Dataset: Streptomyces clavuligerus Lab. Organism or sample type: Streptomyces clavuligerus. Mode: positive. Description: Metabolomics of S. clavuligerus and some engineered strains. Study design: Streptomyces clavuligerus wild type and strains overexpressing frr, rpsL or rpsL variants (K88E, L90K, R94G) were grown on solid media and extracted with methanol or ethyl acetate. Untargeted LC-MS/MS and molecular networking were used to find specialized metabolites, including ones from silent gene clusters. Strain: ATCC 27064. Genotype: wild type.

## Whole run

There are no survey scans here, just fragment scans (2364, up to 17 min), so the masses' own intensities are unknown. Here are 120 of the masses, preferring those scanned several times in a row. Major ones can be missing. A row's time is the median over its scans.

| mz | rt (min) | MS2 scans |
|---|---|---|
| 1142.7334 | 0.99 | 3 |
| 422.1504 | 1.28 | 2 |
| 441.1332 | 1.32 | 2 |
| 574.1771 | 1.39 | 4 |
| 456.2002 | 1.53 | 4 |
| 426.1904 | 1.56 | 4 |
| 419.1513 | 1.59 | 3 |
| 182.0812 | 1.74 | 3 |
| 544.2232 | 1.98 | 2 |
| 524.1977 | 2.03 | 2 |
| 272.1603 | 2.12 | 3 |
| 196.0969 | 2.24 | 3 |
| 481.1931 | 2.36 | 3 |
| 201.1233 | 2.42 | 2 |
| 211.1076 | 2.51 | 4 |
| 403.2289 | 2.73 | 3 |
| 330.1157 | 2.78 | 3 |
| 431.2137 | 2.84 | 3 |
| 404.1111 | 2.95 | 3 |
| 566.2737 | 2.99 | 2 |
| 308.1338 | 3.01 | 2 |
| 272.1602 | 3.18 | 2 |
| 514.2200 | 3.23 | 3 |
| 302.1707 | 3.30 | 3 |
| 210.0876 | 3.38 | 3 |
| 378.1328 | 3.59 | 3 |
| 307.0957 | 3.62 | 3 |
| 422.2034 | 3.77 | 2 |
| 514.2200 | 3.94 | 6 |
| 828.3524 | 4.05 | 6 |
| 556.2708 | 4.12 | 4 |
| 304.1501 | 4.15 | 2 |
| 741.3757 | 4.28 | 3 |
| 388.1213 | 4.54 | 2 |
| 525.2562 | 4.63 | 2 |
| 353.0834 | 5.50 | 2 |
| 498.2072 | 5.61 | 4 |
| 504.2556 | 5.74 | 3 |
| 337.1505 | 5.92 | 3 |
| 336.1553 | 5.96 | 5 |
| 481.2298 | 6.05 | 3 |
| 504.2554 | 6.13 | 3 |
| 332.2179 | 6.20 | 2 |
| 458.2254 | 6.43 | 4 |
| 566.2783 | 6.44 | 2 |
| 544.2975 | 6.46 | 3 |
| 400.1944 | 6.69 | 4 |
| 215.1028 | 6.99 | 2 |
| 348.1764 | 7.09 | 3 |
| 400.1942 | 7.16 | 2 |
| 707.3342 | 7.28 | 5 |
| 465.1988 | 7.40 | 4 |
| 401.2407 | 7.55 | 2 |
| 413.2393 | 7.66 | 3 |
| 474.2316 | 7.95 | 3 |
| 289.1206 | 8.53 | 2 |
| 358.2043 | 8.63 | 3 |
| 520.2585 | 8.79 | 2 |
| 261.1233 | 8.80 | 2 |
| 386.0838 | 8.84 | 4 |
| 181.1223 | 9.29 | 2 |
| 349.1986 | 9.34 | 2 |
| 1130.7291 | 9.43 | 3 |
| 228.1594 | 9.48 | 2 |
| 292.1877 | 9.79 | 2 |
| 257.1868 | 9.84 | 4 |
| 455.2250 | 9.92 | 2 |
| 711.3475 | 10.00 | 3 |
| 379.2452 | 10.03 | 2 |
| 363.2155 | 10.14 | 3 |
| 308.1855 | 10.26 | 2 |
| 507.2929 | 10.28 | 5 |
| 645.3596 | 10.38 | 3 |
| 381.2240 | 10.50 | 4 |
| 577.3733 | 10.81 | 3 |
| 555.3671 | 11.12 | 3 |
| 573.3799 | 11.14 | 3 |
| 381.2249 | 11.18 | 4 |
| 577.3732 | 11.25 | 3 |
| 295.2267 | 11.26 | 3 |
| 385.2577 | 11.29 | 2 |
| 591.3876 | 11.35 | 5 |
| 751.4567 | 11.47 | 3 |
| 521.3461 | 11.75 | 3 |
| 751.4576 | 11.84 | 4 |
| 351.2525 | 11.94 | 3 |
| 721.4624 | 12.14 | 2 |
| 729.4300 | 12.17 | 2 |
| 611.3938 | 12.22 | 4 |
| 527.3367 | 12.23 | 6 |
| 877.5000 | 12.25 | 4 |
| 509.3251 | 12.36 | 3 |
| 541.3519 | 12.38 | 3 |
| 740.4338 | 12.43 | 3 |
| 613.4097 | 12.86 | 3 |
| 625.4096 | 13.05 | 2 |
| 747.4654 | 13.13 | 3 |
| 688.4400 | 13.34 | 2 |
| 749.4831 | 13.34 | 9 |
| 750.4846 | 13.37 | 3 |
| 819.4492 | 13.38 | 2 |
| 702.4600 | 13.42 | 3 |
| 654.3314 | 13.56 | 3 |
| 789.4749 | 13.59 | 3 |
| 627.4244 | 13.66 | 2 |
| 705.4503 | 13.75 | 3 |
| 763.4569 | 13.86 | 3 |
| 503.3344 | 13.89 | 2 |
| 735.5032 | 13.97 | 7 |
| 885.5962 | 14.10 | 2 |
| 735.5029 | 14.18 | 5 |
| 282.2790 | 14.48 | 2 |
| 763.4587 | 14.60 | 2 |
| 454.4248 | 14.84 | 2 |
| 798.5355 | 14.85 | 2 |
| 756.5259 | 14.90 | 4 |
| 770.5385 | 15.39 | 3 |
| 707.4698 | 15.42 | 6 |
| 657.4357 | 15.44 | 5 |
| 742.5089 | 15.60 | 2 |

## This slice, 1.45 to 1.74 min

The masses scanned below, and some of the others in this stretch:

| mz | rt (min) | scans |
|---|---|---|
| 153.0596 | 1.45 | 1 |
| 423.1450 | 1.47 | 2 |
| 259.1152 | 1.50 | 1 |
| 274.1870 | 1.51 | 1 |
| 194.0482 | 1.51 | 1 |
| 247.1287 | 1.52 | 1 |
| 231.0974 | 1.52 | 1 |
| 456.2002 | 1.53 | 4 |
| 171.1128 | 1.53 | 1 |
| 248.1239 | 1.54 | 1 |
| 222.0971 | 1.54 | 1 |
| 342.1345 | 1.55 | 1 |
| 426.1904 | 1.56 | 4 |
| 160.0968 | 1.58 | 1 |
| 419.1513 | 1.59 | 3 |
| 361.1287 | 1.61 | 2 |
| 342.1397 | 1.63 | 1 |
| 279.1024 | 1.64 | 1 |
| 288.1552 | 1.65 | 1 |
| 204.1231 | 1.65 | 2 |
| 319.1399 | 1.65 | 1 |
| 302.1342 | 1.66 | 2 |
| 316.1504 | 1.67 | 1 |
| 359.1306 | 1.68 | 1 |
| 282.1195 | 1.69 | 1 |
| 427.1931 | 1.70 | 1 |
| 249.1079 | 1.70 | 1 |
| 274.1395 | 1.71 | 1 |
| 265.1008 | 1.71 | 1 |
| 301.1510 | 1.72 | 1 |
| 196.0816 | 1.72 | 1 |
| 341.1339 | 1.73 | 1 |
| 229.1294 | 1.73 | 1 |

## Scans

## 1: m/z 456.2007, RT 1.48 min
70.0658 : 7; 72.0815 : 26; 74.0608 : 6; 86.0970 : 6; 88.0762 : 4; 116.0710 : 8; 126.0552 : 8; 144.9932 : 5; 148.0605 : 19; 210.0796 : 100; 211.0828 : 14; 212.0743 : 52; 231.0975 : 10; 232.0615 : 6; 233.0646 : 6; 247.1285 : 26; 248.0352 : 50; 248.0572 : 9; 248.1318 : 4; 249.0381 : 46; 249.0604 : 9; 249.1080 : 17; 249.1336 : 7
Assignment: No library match. Formula: undetermined. Low-mass fragments fit 148.0605 C5H10NO4+, 126.0552 C6H8NO2+, 116.0710 C5H10NO2+, 86.0970 C5H12N+.

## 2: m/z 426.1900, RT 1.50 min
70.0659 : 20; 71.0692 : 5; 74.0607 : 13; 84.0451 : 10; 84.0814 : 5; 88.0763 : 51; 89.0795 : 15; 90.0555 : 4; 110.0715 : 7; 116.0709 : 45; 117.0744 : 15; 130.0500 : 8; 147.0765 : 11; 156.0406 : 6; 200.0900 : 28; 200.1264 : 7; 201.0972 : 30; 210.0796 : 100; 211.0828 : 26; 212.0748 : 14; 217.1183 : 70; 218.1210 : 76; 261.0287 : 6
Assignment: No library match. Formula: undetermined. Low-mass fragments fit 147.0765 C5H11N2O3+, 130.0500 C5H8NO3+, 116.0709 C5H10NO2+, 110.0715 C5H8N3+, 88.0763 C4H10NO+.

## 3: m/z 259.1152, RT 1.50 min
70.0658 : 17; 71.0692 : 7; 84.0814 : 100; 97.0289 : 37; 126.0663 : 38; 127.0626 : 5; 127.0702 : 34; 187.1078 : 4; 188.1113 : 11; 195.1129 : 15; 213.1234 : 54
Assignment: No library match. Formula: undetermined. Low-mass fragments fit 126.0663 C5H8N3O+.

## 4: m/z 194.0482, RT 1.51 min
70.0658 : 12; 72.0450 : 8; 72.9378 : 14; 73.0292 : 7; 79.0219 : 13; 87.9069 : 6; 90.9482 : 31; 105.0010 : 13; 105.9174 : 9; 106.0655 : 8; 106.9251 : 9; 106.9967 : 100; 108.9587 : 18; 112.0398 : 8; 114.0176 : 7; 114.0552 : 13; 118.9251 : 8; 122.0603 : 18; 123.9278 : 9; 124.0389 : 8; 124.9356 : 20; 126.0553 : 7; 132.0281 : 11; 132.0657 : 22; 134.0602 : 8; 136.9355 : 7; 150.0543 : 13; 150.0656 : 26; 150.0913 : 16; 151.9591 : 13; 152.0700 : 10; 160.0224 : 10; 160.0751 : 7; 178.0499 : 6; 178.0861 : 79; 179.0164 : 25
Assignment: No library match. Formula: undetermined. Low-mass fragments fit 132.0657 C5H10NO3+, 114.0552 C5H8NO2+, 106.0655 C7H8N+.

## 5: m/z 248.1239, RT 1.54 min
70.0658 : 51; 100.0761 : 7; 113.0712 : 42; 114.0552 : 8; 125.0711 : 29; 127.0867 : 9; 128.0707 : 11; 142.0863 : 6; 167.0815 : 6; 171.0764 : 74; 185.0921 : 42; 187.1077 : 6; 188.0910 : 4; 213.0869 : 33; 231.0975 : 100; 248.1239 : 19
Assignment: [M+H]+ of C9H17N3O5; a weak lead is CC(NC(CCCNC(N)=O)C(=O)O)C(=O)O or something close to it. (p = 0.59). Likely class: Carboxylic acids and derivatives.
Annotated peaks: 70.0658 = C4H8N+ (C5H10N2O5 lost); 100.0761 = C5H10NO+ (C4H8N2O4 lost); 113.0712 = C5H9N2O+ (C4H9NO4 lost); 114.0552 = C5H8NO2+ (C4H10N2O3 lost); 125.0711 = C6H9N2O+ (C3H9NO4 lost); 127.0867 = C6H11N2O+ (C3H7NO4 lost); 128.0707 = C6H10NO2+ (C3H8N2O3 lost); 142.0863 = C7H12NO2+ (C2H6N2O3 lost); 167.0815 = C8H11N2O2+; 171.0764 = C7H11N2O3+ (C2H7NO2 lost); 185.0921 = C8H13N2O3+ (CH5NO2 lost); 187.1077 = C8H15N2O3+ (CH3NO2 lost); 188.0910 = C8H14NO4+ (CH4N2O lost); 213.0869 = C9H13N2O4+ (H2O + NH3 lost); 231.0975 = C9H15N2O5+ (NH3 lost); 248.1239 = C9H18N3O5+ (precursor)

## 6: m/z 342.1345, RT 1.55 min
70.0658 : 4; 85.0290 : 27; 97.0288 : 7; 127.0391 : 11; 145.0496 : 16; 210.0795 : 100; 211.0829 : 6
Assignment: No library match. Candidate ion formulas, none certain: C14H25NNaO5S+, score 0.09. Low-mass fragments fit 145.0496 C6H9O4+, 127.0391 C6H7O3+, 97.0288 C5H5O2+, 85.0290 C4H5O2+.

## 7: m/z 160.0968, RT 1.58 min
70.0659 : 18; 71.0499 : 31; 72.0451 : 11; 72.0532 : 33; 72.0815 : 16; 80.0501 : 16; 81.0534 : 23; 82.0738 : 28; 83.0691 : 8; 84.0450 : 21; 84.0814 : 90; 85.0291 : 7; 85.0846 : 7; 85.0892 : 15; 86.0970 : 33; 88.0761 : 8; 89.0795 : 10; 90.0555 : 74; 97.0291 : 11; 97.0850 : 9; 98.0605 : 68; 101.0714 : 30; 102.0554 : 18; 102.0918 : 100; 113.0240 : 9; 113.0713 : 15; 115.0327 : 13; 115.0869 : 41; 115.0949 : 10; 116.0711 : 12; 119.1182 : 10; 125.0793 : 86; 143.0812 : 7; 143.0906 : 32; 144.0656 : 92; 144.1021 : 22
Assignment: Likely formula C7H13NO3 ([M+H]+, ion C7H14NO3+). (p = 0.87).
Annotated peaks: 70.0659 = C4H8N+ (C3H6O3 lost); 71.0499 = C4H7O+ (C3H7NO2 lost); 72.0451 = C3H6NO+ (C4H8O2 lost); 72.0815 = C4H10N+ (C3H4O3 lost); 80.0501 = C5H6N+; 84.0450 = C4H6NO+ (C3H8O2 lost); 84.0814 = C5H10N+ (C2H4O3 lost); 85.0291 = C4H5O2+ (C3H9NO lost); 86.0970 = C5H12N+ (C2H2O3 lost); 88.0761 = C4H10NO+ (C3H4O2 lost); 90.0555 = C3H8NO2+ (C4H6O lost); 97.0291 = C5H5O2+; 98.0605 = C5H8NO+ (C2H6O2 lost); 102.0554 = C4H8NO2+ (C3H6O lost); 102.0918 = C5H12NO+ (C2H2O2 lost); 116.0711 = C5H10NO2+ (C2H4O lost); 144.0656 = C6H10NO3+ (CH4 lost)

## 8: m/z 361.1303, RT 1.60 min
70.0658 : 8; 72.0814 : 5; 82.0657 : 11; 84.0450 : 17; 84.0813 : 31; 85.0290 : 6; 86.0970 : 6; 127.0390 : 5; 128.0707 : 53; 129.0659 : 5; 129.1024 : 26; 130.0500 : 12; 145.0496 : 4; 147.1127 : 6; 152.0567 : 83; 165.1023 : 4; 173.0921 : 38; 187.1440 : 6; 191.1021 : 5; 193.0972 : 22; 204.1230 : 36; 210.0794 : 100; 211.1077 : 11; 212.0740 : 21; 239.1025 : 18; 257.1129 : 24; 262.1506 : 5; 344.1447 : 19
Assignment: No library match. Formula: undetermined. Low-mass fragments fit 147.1127 C6H15N2O2+, 130.0500 C5H8NO3+, 129.1024 C6H13N2O+, 128.0707 C6H10NO2+, 86.0970 C5H12N+, 84.0813 C5H10N+, 84.0450 C4H6NO+, 82.0657 C5H8N+.

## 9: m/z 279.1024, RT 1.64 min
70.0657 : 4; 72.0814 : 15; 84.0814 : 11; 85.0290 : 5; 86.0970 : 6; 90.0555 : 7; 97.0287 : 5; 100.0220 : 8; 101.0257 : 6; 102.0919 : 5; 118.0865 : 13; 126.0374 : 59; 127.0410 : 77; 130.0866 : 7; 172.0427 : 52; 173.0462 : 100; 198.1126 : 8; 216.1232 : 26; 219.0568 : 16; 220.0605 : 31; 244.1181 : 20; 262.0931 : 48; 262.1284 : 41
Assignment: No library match. Formula: undetermined. Low-mass fragments fit 130.0866 C6H12NO2+, 118.0865 C5H12NO2+, 102.0919 C5H12NO+, 97.0287 C5H5O2+, 90.0555 C3H8NO2+, 86.0970 C5H12N+.

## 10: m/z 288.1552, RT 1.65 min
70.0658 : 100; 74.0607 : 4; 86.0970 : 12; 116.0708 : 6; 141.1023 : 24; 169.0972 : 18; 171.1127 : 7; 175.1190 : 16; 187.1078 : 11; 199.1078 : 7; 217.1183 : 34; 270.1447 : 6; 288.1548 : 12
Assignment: [M+H]+ of C12H21N3O5; a weak lead is Ala-Pro-Thr, CC(N)C(=O)N1CCCC1C(=O)NC(C(=O)O)C(C)O or something close to it. (p = 0.50).
Annotated peaks: 70.0658 = C4H8N+; 74.0607 = C3H8NO+; 86.0970 = C5H12N+; 116.0708 = C5H10NO2+ (C7H12N2O3 lost); 141.1023 = C7H13N2O+ (C5H9NO4 lost); 169.0972 = C8H13N2O2+ (C4H9NO3 lost); 171.1127 = C8H15N2O2+ (C4H7NO3 lost); 187.1078 = C8H15N2O3+ (C4H7NO2 lost); 199.1078 = C9H15N2O3+ (C3H7NO2 lost); 217.1183 = C9H17N2O4+ (C3H5NO lost); 270.1447 = C12H20N3O4+ (H2O lost); 288.1548 = C12H22N3O5+ (precursor)
Candidates for C12H21N3O5 [M+H]+, with the chance of each: Ala-Pro-Thr, CC(N)C(=O)N1CCCC1C(=O)NC(C(=O)O)C(C)O (0.35); none of these (0.65)

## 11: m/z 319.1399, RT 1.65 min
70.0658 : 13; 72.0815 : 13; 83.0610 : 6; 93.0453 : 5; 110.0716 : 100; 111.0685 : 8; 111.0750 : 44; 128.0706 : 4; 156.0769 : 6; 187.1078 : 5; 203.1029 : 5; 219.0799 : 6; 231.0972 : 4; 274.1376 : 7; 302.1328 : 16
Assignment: [M+H]+ of C15H18N4O4; a weak lead is histidyltyrosine, NC(Cc1cnc[nH]1)C(=O)NC(Cc1ccc(O)cc1)C(=O)O or something close to it. (p = 0.50).
Annotated peaks: 70.0658 = C4H8N+; 72.0815 = C4H10N+; 83.0610 = C4H7N2+; 93.0453 = C5H5N2+; 110.0716 = C5H8N3+; 128.0706 = C6H10NO2+ (C9H9N3O2 lost); 156.0769 = C6H10N3O2+ (C9H9NO2 lost); 187.1078 = C8H15N2O3+ (C7H4N2O lost); 203.1029 = C8H15N2O4+ (C7H4N2 lost)

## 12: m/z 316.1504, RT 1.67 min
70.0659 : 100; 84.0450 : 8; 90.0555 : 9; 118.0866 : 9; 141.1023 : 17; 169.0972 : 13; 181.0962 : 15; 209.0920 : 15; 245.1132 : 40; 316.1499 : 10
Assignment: [M+H]+ of C13H21N3O6; a weak lead is Ala-Pro-Glu, CC(N)C(=O)N1CCCC1C(=O)NC(CCC(=O)O)C(=O)O or something close to it. (p = 0.67).
Annotated peaks: 70.0659 = C4H8N+; 84.0450 = C4H6NO+; 90.0555 = C3H8NO2+; 118.0866 = C5H12NO2+ (C8H10N2O4 lost); 141.1023 = C7H13N2O+ (C6H9NO5 lost); 169.0972 = C8H13N2O2+ (C5H9NO4 lost); 209.0920 = C10H13N2O3+ (C3H9NO3 lost); 245.1132 = C10H17N2O5+ (C3H5NO lost); 316.1499 = C13H22N3O6+ (precursor)

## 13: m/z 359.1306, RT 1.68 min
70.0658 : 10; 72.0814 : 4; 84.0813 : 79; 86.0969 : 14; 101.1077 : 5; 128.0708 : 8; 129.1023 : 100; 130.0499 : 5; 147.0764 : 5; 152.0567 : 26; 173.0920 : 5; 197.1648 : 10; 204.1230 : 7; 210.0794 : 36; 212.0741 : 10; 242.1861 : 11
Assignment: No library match. Candidate ion formulas, none certain: C12H27N2O6S2+, score 0.47. Low-mass fragments fit 173.0920 C7H13N2O3+, 129.1023 C6H13N2O+, 128.0708 C6H10NO2+, 86.0969 C5H12N+, 84.0813 C5H10N+.

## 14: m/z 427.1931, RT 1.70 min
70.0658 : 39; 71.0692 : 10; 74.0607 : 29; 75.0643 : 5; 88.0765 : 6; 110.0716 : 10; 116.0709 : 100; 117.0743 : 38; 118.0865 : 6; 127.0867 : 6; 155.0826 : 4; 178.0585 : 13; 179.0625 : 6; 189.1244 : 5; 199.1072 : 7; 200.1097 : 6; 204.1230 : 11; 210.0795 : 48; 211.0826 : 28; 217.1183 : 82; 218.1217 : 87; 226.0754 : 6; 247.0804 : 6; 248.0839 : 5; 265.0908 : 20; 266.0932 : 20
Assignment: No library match. Formula: undetermined. Low-mass fragments fit 127.0867 C6H11N2O+, 118.0865 C5H12NO2+, 116.0709 C5H10NO2+, 110.0716 C5H8N3+.

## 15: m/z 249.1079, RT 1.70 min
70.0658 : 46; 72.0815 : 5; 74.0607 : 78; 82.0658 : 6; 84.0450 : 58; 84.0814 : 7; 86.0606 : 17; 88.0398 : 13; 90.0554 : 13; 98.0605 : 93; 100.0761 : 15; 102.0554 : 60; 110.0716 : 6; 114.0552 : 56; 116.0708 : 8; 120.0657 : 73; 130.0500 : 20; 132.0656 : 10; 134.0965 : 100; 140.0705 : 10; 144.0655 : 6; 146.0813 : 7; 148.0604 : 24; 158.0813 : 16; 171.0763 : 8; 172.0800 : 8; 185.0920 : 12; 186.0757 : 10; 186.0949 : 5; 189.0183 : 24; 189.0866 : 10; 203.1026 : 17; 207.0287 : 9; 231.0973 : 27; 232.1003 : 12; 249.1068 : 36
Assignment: Likely formula C9H16N2O6 ([M+H]+, ion C9H17N2O6+). (p = 0.96). Likely class: Carboxylic acids and derivatives.
Annotated peaks: 70.0658 = C4H8N+ (C5H9NO6 lost); 72.0815 = C4H10N+ (C5H7NO6 lost); 74.0607 = C3H8NO+ (C6H9NO5 lost); 82.0658 = C5H8N+ (C4H9NO6 lost); 84.0450 = C4H6NO+ (C5H11NO5 lost); 84.0814 = C5H10N+ (C4H7NO6 lost); 86.0606 = C4H8NO+ (C5H9NO5 lost); 88.0398 = C3H6NO2+ (C6H11NO4 lost); 90.0554 = C3H8NO2+ (C6H9NO4 lost); 98.0605 = C5H8NO+ (C4H9NO5 lost); 100.0761 = C5H10NO+ (C4H7NO5 lost); 102.0554 = C4H8NO2+ (C5H9NO4 lost); 114.0552 = C5H8NO2+ (C4H9NO4 lost); 116.0708 = C5H10NO2+ (C4H7NO4 lost); 120.0657 = C4H10NO3+ (C5H7NO3 lost); 130.0500 = C5H8NO3+ (C4H9NO3 lost); 132.0656 = C5H10NO3+ (C4H7NO3 lost); 140.0705 = C7H10NO2+ (C2H7NO4 lost); 144.0655 = C6H10NO3+ (C3H7NO3 lost); 146.0813 = C6H12NO3+ (C3H5NO3 lost); 148.0604 = C5H10NO4+ (C4H7NO2 lost); 158.0813 = C7H12NO3+ (C2H5NO3 lost); 171.0763 = C7H11N2O3+ (C2H6O3 lost); 185.0920 = C8H13N2O3+ (CH2O2 + H2O lost); 186.0757 = C8H12NO4+ (CH5NO2 lost); 189.0866 = C7H13N2O4+ (C2H4O2 lost); 203.1026 = C8H15N2O4+ (CH2O2 lost); 231.0973 = C9H15N2O5+ (H2O lost); 249.1068 = C9H17N2O6+ (precursor)

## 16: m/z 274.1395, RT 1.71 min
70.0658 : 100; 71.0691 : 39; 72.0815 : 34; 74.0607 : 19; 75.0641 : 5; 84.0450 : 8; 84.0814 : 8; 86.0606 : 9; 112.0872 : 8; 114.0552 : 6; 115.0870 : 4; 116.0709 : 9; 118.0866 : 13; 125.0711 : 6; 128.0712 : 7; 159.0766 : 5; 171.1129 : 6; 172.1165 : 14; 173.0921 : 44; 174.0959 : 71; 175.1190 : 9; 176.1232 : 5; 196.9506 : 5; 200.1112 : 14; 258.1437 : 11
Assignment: Likely formula C11H19N3O5 ([M+H]+, ion C11H20N3O5+). (p = 0.88).
Annotated peaks: 70.0658 = C4H8N+; 72.0815 = C4H10N+; 74.0607 = C3H8NO+; 84.0450 = C4H6NO+ (C7H14N2O4 lost); 84.0814 = C5H10N+ (C6H10N2O5 lost); 86.0606 = C4H8NO+ (C7H12N2O4 lost); 112.0872 = C5H10N3+ (C6H10O5 lost); 114.0552 = C5H8NO2+ (C6H12N2O3 lost); 115.0870 = C5H11N2O+ (C6H9NO4 lost); 116.0709 = C5H10NO2+ (C6H10N2O3 lost); 118.0866 = C5H12NO2+ (C6H8N2O3 lost); 125.0711 = C6H9N2O+ (C5H11NO4 lost); 128.0712 = C6H10NO2+ (C5H10N2O3 lost); 159.0766 = C6H11N2O3+ (C5H9NO2 lost); 171.1129 = C8H15N2O2+ (C3H5NO3 lost); 173.0921 = C7H13N2O3+ (C4H7NO2 lost)
Candidates for C11H19N3O5 [M+H]+, with the chance of each: Thr-Pro-Gly, CC(O)C(N)C(=O)N1CCCC1C(=O)NCC(=O)O (0.38); Thr-Gly-Pro, CC(O)C(N)C(=O)NCC(=O)N1CCCC1C(=O)O (0.11); Pro-Gly-Thr, CC(O)C(NC(=O)CNC(=O)C1CCCN1)C(=O)O (0.04); none of these (0.47)

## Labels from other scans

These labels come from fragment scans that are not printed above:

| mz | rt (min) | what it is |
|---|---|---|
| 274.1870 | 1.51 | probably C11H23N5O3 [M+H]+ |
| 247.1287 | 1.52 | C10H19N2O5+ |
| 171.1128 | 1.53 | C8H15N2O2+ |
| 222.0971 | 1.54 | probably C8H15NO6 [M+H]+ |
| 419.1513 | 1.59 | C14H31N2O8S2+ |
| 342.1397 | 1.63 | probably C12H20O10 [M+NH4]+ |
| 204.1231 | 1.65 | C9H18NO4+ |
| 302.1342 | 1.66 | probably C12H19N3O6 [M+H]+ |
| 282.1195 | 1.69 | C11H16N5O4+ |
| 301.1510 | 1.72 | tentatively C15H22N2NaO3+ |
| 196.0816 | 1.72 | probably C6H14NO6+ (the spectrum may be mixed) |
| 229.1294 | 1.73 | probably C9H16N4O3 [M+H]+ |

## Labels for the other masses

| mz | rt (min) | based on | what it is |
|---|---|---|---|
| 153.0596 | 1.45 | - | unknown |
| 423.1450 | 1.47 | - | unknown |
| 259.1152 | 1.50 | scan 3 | unknown |
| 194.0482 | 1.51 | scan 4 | unknown |
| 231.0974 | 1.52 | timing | probably [M+H-NH3]+ of the molecule that gives 248.1239 (tentatively CC(NC(CCCNC(N)=O)C(=O)O)C(=O)O or an isomer) |
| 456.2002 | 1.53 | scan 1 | unknown |
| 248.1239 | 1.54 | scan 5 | tentatively CC(NC(CCCNC(N)=O)C(=O)O)C(=O)O or an isomer, C9H17N3O5 [M+H]+ |
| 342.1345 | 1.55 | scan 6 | unknown |
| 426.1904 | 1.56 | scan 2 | unknown |
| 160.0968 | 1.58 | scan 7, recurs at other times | probably C7H13NO3 [M+H]+ (perhaps background, or a peak's tail) |
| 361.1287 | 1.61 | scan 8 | unknown |
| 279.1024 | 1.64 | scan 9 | unknown |
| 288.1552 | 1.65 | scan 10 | tentatively Ala-Pro-Thr or an isomer, C12H21N3O5 [M+H]+ |
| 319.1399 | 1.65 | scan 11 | tentatively histidyltyrosine or an isomer, C15H18N4O4 [M+H]+ |
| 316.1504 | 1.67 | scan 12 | tentatively Ala-Pro-Glu or an isomer, C13H21N3O6 [M+H]+ |
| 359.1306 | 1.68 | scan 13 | unknown |
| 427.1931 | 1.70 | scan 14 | unknown |
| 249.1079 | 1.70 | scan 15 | probably C9H16N2O6 [M+H]+ |
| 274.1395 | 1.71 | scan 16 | probably C11H19N3O5 [M+H]+ |
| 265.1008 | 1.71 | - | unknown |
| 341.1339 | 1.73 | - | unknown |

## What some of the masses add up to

- At 1.54 min, 2 masses probably come from one molecule, tentatively CC(NC(CCCNC(N)=O)C(=O)O)C(=O)O or an isomer (C9H17N3O5): 248.1239 [M+H]+ and 231.0974 [M+H-NH3]+.